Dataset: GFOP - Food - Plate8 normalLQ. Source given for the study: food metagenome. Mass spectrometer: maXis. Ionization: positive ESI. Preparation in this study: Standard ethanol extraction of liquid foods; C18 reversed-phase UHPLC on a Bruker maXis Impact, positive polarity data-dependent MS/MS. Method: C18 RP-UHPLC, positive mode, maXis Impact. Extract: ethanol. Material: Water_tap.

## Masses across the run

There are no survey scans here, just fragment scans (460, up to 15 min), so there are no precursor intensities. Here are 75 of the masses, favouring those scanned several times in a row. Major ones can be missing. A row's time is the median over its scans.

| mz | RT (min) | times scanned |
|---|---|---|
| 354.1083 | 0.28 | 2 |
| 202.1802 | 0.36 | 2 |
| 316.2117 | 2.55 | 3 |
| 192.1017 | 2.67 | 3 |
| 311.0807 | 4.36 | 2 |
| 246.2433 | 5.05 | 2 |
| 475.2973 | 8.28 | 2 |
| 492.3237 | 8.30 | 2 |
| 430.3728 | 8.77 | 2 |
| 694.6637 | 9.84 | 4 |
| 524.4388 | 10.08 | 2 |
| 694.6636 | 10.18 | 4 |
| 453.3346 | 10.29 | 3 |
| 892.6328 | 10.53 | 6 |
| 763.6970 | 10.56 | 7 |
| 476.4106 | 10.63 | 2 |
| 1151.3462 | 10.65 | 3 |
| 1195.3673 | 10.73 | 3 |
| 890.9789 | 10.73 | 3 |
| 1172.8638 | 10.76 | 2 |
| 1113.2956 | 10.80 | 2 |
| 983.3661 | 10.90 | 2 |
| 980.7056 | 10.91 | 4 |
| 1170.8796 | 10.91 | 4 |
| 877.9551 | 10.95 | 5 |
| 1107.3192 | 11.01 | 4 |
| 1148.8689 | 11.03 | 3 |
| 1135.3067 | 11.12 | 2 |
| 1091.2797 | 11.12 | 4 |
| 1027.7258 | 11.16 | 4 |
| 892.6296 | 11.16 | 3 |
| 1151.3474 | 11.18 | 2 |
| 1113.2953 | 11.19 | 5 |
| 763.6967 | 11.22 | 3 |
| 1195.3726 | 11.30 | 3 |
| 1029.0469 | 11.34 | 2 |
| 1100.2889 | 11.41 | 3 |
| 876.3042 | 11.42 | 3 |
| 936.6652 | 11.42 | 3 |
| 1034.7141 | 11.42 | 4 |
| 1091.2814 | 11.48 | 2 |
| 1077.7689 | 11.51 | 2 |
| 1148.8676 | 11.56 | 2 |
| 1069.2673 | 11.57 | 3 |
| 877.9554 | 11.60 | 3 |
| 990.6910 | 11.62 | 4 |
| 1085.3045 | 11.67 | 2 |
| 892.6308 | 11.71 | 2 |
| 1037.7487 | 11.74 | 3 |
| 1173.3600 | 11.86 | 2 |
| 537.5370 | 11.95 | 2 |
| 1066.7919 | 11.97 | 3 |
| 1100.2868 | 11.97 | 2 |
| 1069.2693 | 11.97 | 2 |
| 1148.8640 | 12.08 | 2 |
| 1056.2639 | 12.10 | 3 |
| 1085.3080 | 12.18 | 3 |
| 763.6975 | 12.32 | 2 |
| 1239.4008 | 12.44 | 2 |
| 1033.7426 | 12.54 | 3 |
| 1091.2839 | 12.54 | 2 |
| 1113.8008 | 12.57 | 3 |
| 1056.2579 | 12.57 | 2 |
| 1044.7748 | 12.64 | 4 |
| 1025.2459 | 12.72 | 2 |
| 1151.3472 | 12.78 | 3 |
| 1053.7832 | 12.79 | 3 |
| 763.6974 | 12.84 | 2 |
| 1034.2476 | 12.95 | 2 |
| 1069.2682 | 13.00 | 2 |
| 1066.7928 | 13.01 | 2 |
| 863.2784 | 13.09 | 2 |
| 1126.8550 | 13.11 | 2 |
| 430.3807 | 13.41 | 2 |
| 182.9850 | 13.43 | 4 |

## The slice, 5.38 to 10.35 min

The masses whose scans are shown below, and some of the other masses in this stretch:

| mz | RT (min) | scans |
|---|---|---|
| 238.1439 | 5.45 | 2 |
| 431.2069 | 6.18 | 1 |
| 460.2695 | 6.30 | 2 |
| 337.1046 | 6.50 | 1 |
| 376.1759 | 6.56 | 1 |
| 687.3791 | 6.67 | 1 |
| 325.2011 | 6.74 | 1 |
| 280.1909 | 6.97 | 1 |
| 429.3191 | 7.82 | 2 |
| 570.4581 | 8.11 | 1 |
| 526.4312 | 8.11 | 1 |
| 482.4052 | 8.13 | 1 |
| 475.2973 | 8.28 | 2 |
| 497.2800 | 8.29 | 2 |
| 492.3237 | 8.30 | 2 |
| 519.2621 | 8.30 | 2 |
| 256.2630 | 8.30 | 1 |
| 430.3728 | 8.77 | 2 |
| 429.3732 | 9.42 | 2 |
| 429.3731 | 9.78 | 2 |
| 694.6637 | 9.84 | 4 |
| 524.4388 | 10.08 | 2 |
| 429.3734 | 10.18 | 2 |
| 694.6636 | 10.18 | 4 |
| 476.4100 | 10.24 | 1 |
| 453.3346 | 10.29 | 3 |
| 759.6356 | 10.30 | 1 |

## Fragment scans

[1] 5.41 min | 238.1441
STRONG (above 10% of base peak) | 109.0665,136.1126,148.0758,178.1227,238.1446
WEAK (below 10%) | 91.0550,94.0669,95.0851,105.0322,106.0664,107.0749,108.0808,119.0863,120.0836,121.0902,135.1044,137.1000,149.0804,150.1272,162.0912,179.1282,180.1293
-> C13H20NO3+; most likely C13H19NO3 as [M+H]+. No structure assigned. Confidence 0.86.
Assigned peaks:
- 119.0863 C9H11+ loss of C4H9NO3
- 136.1126 C9H14N+ loss of C4H6O3
- 148.0758 C9H10NO+ loss of C4H10O2
- 150.1272 C10H16N+ loss of C3H4O3
- 178.1227 C11H16NO+ loss of C2H4O2
- 238.1446 C13H20NO3+ (precursor)

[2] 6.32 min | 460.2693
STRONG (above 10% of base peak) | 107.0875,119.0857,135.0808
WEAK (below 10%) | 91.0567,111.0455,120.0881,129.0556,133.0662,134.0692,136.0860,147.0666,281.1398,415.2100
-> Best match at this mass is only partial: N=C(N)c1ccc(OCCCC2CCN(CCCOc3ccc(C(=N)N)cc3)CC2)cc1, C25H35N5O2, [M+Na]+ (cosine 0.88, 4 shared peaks). No formula scored well. Small ions: 135.0808 C9H11O+, 129.0556 C6H9O3+, 119.0857 C9H11+.

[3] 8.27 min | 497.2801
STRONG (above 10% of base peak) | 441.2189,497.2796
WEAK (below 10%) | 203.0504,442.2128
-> C28H43NaO4P+; most likely C28H43O4P as [M+Na]+. No structure assigned. Confidence 0.84. Class: Organic phosphoric acids and derivatives. Another ion of the same compound would help confirm this.
Assigned peaks:
- 441.2189 C24H35NaO4P+ loss of C4H8
- 497.2796 C28H43NaO4P+ (precursor)

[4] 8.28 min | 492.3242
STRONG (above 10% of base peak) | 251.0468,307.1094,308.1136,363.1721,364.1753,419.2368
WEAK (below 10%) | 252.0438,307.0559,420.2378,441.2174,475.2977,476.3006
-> Appears at about the same time as scan 3, and the two masses fit one molecule, C28H43O4P, as [M+Na]+ there and [M+NH4]+ here. Tentatively bis(2,4-ditert-butylphenyl) hydrogen phosphate, CC(C)(C)c1ccc(OP(=O)(O)Oc2ccc(C(C)(C)C)cc2C(C)(C)C)c(C(C)(C)C)c1 (C28H43O4P, [M+NH4]+). Confidence 0.64.
Assigned peaks:
- 251.0468 C12H12O4P+
- 307.1094 C16H20O4P+ loss of C12H27N
- 363.1721 C20H28O4P+ loss of C8H19N
- 419.2368 C24H36O4P+ loss of C4H11N
- 475.2977 C28H44O4P+ loss of NH3
Possible structures for C28H43O4P [M+NH4]+ (probability):
- bis(2,4-ditert-butylphenyl) hydrogen phosphate, CC(C)(C)c1ccc(OP(=O)(O)Oc2ccc(C(C)(C)C)cc2C(C)(C)C)c(C(C)(C)C)c1 (64%)
- bis(2,6-ditert-butylphenyl) hydrogen phosphate, CC(C)(C)c1cccc(C(C)(C)C)c1OP(=O)(O)Oc1c(C(C)(C)C)cccc1C(C)(C)C (4%)
- bis(3,5-ditert-butylphenyl) hydrogen phosphate, CC(C)(C)c1cc(OP(=O)(O)Oc2cc(C(C)(C)C)cc(C(C)(C)C)c2)cc(C(C)(C)C)c1 (3%)
- none of these (29%)

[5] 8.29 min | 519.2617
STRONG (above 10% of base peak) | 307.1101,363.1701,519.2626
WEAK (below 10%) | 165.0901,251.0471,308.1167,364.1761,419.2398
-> Elutes with scan 4, and together they fit one molecule, C28H43O4P, as [M+NH4]+ there and [M+2Na-H]+ here. Going by this scan only: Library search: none. No formula scored well.

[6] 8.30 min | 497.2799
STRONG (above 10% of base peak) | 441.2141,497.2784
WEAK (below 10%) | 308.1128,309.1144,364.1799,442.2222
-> Comes out with scan 4, and together they fit one molecule, C28H43O4P, as [M+NH4]+ there and [M+Na]+ here. The ion is then C28H43NaO4P+.

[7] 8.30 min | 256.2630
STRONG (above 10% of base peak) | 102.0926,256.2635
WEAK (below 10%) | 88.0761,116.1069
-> C16H34NO+; most likely C16H33NO as [M+H]+. No structure assigned. Confidence 0.99.
Assigned peaks:
- 88.0761 C4H10NO+ loss of C12H24
- 116.1069 C6H14NO+ loss of C10H20
- 256.2635 C16H34NO+ (precursor)

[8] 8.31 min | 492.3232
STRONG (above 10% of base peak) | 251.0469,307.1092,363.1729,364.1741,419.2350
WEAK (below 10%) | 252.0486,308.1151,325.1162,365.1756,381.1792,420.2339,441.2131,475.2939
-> Elutes with scan 3, and together they fit one molecule, C28H43O4P, as [M+Na]+ there and [M+NH4]+ here. Tentatively bis(2,4-ditert-butylphenyl) hydrogen phosphate, CC(C)(C)c1ccc(OP(=O)(O)Oc2ccc(C(C)(C)C)cc2C(C)(C)C)c(C(C)(C)C)c1 (C28H43O4P, [M+NH4]+). Confidence 0.63. Class: Organic phosphoric acids and derivatives.
Assigned peaks:
- 251.0469 C12H12O4P+
- 307.1092 C16H20O4P+ loss of C12H27N
- 363.1729 C20H28O4P+ loss of C8H19N
- 419.2350 C24H36O4P+ loss of C4H11N
Possible structures for C28H43O4P [M+NH4]+ (probability):
- bis(2,4-ditert-butylphenyl) hydrogen phosphate, CC(C)(C)c1ccc(OP(=O)(O)Oc2ccc(C(C)(C)C)cc2C(C)(C)C)c(C(C)(C)C)c1 (63%)
- bis(2,6-ditert-butylphenyl) hydrogen phosphate, CC(C)(C)c1cccc(C(C)(C)C)c1OP(=O)(O)Oc1c(C(C)(C)C)cccc1C(C)(C)C (4%)
- bis(3,5-ditert-butylphenyl) hydrogen phosphate, CC(C)(C)c1cc(OP(=O)(O)Oc2cc(C(C)(C)C)cc(C(C)(C)C)c2)cc(C(C)(C)C)c1 (3%)
- none of these (30%)

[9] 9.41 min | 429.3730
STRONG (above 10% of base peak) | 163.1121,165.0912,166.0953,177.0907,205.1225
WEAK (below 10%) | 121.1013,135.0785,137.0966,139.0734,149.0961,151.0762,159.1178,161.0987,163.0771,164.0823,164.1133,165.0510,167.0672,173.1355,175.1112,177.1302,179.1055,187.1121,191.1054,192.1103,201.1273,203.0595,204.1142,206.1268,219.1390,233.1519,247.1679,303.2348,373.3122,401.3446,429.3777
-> C29H49O2+; most likely C29H48O2 as [M+H]+. No structure assigned. Confidence 0.73. Class: Prenol lipids.
Assigned peaks:
- 149.0961 C10H13O+
- 163.1121 C11H15O+
- 165.0912 C10H13O2+
- 175.1112 C12H15O+
- 177.0907 C11H13O2+
- 201.1273 C14H17O+
- 205.1225 C13H17O2+
- 219.1390 C14H19O2+
- 429.3777 C29H49O2+ (precursor)

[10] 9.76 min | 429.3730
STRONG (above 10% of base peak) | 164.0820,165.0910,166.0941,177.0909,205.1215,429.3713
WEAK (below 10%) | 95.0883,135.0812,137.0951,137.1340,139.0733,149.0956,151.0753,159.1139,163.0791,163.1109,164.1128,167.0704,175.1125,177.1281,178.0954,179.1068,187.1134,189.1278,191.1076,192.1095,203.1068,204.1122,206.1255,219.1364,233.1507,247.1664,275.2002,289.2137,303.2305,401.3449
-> C29H49O2+; most likely C29H48O2 as [M+H]+. No structure assigned. Confidence 0.79.
Assigned peaks:
- 149.0956 C10H13O+
- 163.1109 C11H15O+
- 165.0910 C10H13O2+
- 175.1125 C12H15O+
- 177.0909 C11H13O2+
- 191.1076 C12H15O2+
- 205.1215 C13H17O2+
- 429.3713 C29H49O2+ (precursor)
Possible structures for C29H48O2 [M+H]+ (probability):
- Cc1c(C)c2c(c(C)c1O)CCC(C)(C=CCC(C)CCCC(C)CCCC(C)C)O2 (19%)
- Cc1c(C)c2c(c(C)c1O)CCC(C)(CCCC(C)CCCC(C)CCC1CC1C)O2 (5%)
- C=C(C)C(CCC(C)CCCC(C)C)CCC1(C)CCc2c(C)c(O)c(C)c(C)c2O1 (4%)
- CCCCCCCCCCCCCC=CCC1(C)CCc2c(C)c(O)c(C)c(C)c2O1 (3%)
- none of these (69%)

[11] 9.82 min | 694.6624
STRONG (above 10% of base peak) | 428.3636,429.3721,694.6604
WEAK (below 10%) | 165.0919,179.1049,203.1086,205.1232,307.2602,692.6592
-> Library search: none. Ranked ion formulas (unconfirmed): C44H89NO2P+ 0.11. Small ions: 165.0919 C10H13O2+.

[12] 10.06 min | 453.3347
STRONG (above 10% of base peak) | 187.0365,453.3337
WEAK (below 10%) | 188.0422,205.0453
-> Best ion formula, uncertain: C28H46NaO3+. Confidence 0.58.
Assigned peaks:
- 187.0365 C9H8NaO3+
- 453.3337 C28H46NaO3+ (precursor)
Possible structures for C28H46O3 [M+Na]+ (probability):
- Cc1c(O)cc2c(c1C=O)OC(C)(CCCC(C)CCCC(C)CCCC(C)C)CC2 (11%)
- Cc1cc(O)c(C=O)c2c1OC(C)(CCCC(C)CCCC(C)CCCC(C)C)CC2 (10%)
- CC(=O)c1c(O)ccc2c1OC(C)(CCCC(C)CCCC(C)CCCC(C)C)CC2 (6%)
- CC(=O)c1cc2c(cc1O)OC(C)(CCCC(C)CCCC(C)CCCC(C)C)CC2 (4%)
- none of these (69%)

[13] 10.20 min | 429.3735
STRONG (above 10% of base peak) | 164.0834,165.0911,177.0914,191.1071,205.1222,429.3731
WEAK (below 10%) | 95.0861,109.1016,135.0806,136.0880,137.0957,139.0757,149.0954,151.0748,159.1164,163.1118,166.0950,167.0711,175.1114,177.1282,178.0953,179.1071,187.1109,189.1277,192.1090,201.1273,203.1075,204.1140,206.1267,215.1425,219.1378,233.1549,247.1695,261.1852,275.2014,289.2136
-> C29H49O2+; most likely C29H48O2 as [M+H]+. No structure assigned. Confidence 0.74. Class: Prenol lipids.
Assigned peaks:
- 137.0957 C9H13O+
- 149.0954 C10H13O+
- 163.1118 C11H15O+
- 164.0834 C10H12O2+•
- 165.0911 C10H13O2+
- 177.0914 C11H13O2+
- 191.1071 C12H15O2+
- 205.1222 C13H17O2+
- 219.1378 C14H19O2+
- 429.3731 C29H49O2+ (precursor)

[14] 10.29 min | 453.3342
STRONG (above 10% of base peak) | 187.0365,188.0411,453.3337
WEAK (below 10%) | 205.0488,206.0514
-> Best ion formula, uncertain: C28H46NaO3+. Confidence 0.58.
Assigned peaks:
- 187.0365 C9H8NaO3+
- 453.3337 C28H46NaO3+ (precursor)
Possible structures for C28H46O3 [M+Na]+ (probability):
- Cc1c(O)cc2c(c1C=O)OC(C)(CCCC(C)CCCC(C)CCCC(C)C)CC2 (11%)
- Cc1cc(O)c(C=O)c2c1OC(C)(CCCC(C)CCCC(C)CCCC(C)C)CC2 (10%)
- CC(=O)c1c(O)ccc2c1OC(C)(CCCC(C)CCCC(C)CCCC(C)C)CC2 (6%)
- CC(=O)c1cc2c(cc1O)OC(C)(CCCC(C)CCCC(C)CCCC(C)C)CC2 (4%)
- none of these (69%)

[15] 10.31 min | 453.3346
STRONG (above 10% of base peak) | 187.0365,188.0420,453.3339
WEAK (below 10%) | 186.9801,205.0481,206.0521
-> Best ion formula, uncertain: C28H46NaO3+. Confidence 0.58.
Assigned peaks:
- 187.0365 C9H8NaO3+
- 453.3339 C28H46NaO3+ (precursor)
Possible structures for C28H46O3 [M+Na]+ (probability):
- Cc1c(O)cc2c(c1C=O)OC(C)(CCCC(C)CCCC(C)CCCC(C)C)CC2 (11%)
- Cc1cc(O)c(C=O)c2c1OC(C)(CCCC(C)CCCC(C)CCCC(C)C)CC2 (10%)
- CC(=O)c1c(O)ccc2c1OC(C)(CCCC(C)CCCC(C)CCCC(C)C)CC2 (6%)
- CC(=O)c1cc2c(cc1O)OC(C)(CCCC(C)CCCC(C)CCCC(C)C)CC2 (4%)
- none of these (69%)

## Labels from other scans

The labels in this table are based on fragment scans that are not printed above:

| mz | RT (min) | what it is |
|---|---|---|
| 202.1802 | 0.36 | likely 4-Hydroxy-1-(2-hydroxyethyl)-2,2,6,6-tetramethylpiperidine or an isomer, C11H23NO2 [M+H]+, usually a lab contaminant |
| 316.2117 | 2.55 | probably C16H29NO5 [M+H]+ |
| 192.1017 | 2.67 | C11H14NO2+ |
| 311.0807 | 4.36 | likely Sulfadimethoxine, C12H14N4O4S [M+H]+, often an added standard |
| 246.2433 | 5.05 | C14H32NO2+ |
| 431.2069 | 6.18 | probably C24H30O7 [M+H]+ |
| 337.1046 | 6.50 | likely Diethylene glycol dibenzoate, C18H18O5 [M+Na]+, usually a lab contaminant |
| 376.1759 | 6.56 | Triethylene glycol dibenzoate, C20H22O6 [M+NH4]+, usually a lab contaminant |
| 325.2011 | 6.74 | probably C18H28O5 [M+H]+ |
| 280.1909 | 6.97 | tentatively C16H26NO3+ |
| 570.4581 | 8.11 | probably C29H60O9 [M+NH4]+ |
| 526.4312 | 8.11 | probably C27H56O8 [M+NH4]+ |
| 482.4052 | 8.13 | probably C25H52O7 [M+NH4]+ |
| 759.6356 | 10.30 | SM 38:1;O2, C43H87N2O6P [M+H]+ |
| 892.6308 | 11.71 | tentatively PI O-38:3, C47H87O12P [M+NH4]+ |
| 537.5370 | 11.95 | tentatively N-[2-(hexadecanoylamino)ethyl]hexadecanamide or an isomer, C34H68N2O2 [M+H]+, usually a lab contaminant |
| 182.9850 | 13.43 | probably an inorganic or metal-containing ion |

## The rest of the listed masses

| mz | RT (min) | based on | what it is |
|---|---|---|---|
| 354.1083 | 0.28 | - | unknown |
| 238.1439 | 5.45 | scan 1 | probably C13H19NO3 [M+H]+ |
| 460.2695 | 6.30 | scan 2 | unknown |
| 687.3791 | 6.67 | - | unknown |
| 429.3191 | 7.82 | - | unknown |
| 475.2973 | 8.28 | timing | probably [M+H]+ of the molecule that gives 492.3237 (C28H43O4P), usually a lab contaminant |
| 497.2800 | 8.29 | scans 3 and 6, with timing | probably [M+Na]+ of the molecule that gives 492.3237 (C28H43O4P), usually a lab contaminant |
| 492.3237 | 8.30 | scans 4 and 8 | tentatively bis(2,4-ditert-butylphenyl) hydrogen phosphate, C28H43O4P [M+NH4]+, usually a lab contaminant |
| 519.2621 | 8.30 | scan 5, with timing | probably [M+2Na-H]+ of the molecule that gives 492.3237 (C28H43O4P), usually a lab contaminant |
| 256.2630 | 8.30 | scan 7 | probably C16H33NO [M+H]+ |
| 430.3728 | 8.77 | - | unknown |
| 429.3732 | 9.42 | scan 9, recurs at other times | probably C29H48O2 [M+H]+ (perhaps background, or a peak's tail) |
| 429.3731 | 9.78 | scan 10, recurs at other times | probably C29H48O2 [M+H]+ (perhaps background, or a peak's tail) |
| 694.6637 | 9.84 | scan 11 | unknown |
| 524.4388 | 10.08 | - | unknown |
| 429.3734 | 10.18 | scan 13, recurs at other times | probably C29H48O2 [M+H]+ (perhaps background, or a peak's tail) |
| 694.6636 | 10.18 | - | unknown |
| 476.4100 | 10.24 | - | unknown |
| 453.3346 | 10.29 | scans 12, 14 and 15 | tentatively C28H46NaO3+ |
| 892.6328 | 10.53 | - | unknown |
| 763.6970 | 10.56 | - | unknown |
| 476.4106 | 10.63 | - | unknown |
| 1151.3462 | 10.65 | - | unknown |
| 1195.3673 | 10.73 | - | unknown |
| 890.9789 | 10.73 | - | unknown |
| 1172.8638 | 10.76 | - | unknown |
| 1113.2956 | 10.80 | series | likely an ethoxylated polymer, in a series with steps of C2H4O |
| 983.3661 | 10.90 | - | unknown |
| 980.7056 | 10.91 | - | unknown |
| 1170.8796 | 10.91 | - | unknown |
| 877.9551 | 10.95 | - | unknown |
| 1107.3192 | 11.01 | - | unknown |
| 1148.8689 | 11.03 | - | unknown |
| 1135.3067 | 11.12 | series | likely an ethoxylated polymer, in a series with steps of C2H4O |
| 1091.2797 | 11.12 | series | likely an ethoxylated polymer, in a series with steps of C2H4O |
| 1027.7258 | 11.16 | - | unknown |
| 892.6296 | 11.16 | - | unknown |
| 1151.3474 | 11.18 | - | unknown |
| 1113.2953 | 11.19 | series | likely an ethoxylated polymer, in a series with steps of C2H4O |
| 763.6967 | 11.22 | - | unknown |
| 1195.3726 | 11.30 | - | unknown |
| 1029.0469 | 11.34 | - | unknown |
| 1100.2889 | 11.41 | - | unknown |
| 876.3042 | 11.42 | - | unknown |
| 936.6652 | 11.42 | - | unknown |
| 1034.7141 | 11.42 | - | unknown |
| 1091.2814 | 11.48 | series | likely an ethoxylated polymer, in a series with steps of C2H4O |
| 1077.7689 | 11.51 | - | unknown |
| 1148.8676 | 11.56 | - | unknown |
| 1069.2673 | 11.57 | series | likely an ethoxylated polymer, in a series with steps of C2H4O |
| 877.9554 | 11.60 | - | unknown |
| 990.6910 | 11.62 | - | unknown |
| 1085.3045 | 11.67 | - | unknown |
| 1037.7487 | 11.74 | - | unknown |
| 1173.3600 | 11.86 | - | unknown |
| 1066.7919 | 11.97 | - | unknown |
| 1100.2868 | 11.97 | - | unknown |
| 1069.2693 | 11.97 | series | likely an ethoxylated polymer, in a series with steps of C2H4O |
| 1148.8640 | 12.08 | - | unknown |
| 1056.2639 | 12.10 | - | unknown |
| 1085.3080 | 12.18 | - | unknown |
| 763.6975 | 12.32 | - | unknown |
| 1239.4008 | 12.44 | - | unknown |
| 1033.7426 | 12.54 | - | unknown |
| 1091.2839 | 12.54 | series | likely an ethoxylated polymer, in a series with steps of C2H4O |
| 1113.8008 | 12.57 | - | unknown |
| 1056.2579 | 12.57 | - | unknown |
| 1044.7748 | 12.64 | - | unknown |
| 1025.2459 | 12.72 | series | likely an ethoxylated polymer, in a series with steps of C2H4O |
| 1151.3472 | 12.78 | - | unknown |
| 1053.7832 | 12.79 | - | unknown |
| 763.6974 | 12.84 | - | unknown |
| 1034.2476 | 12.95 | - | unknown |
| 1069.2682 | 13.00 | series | likely an ethoxylated polymer, in a series with steps of C2H4O |
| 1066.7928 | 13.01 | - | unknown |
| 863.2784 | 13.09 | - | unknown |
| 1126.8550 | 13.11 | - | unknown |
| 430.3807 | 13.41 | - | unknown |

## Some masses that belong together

- At 8.30 min, 4 masses probably come from one molecule, tentatively bis(2,4-ditert-butylphenyl) hydrogen phosphate (C28H43O4P), usually a lab contaminant: 492.3237 [M+NH4]+, 475.2973 [M+H]+, 497.2800 [M+Na]+ and 519.2621 [M+2Na-H]+.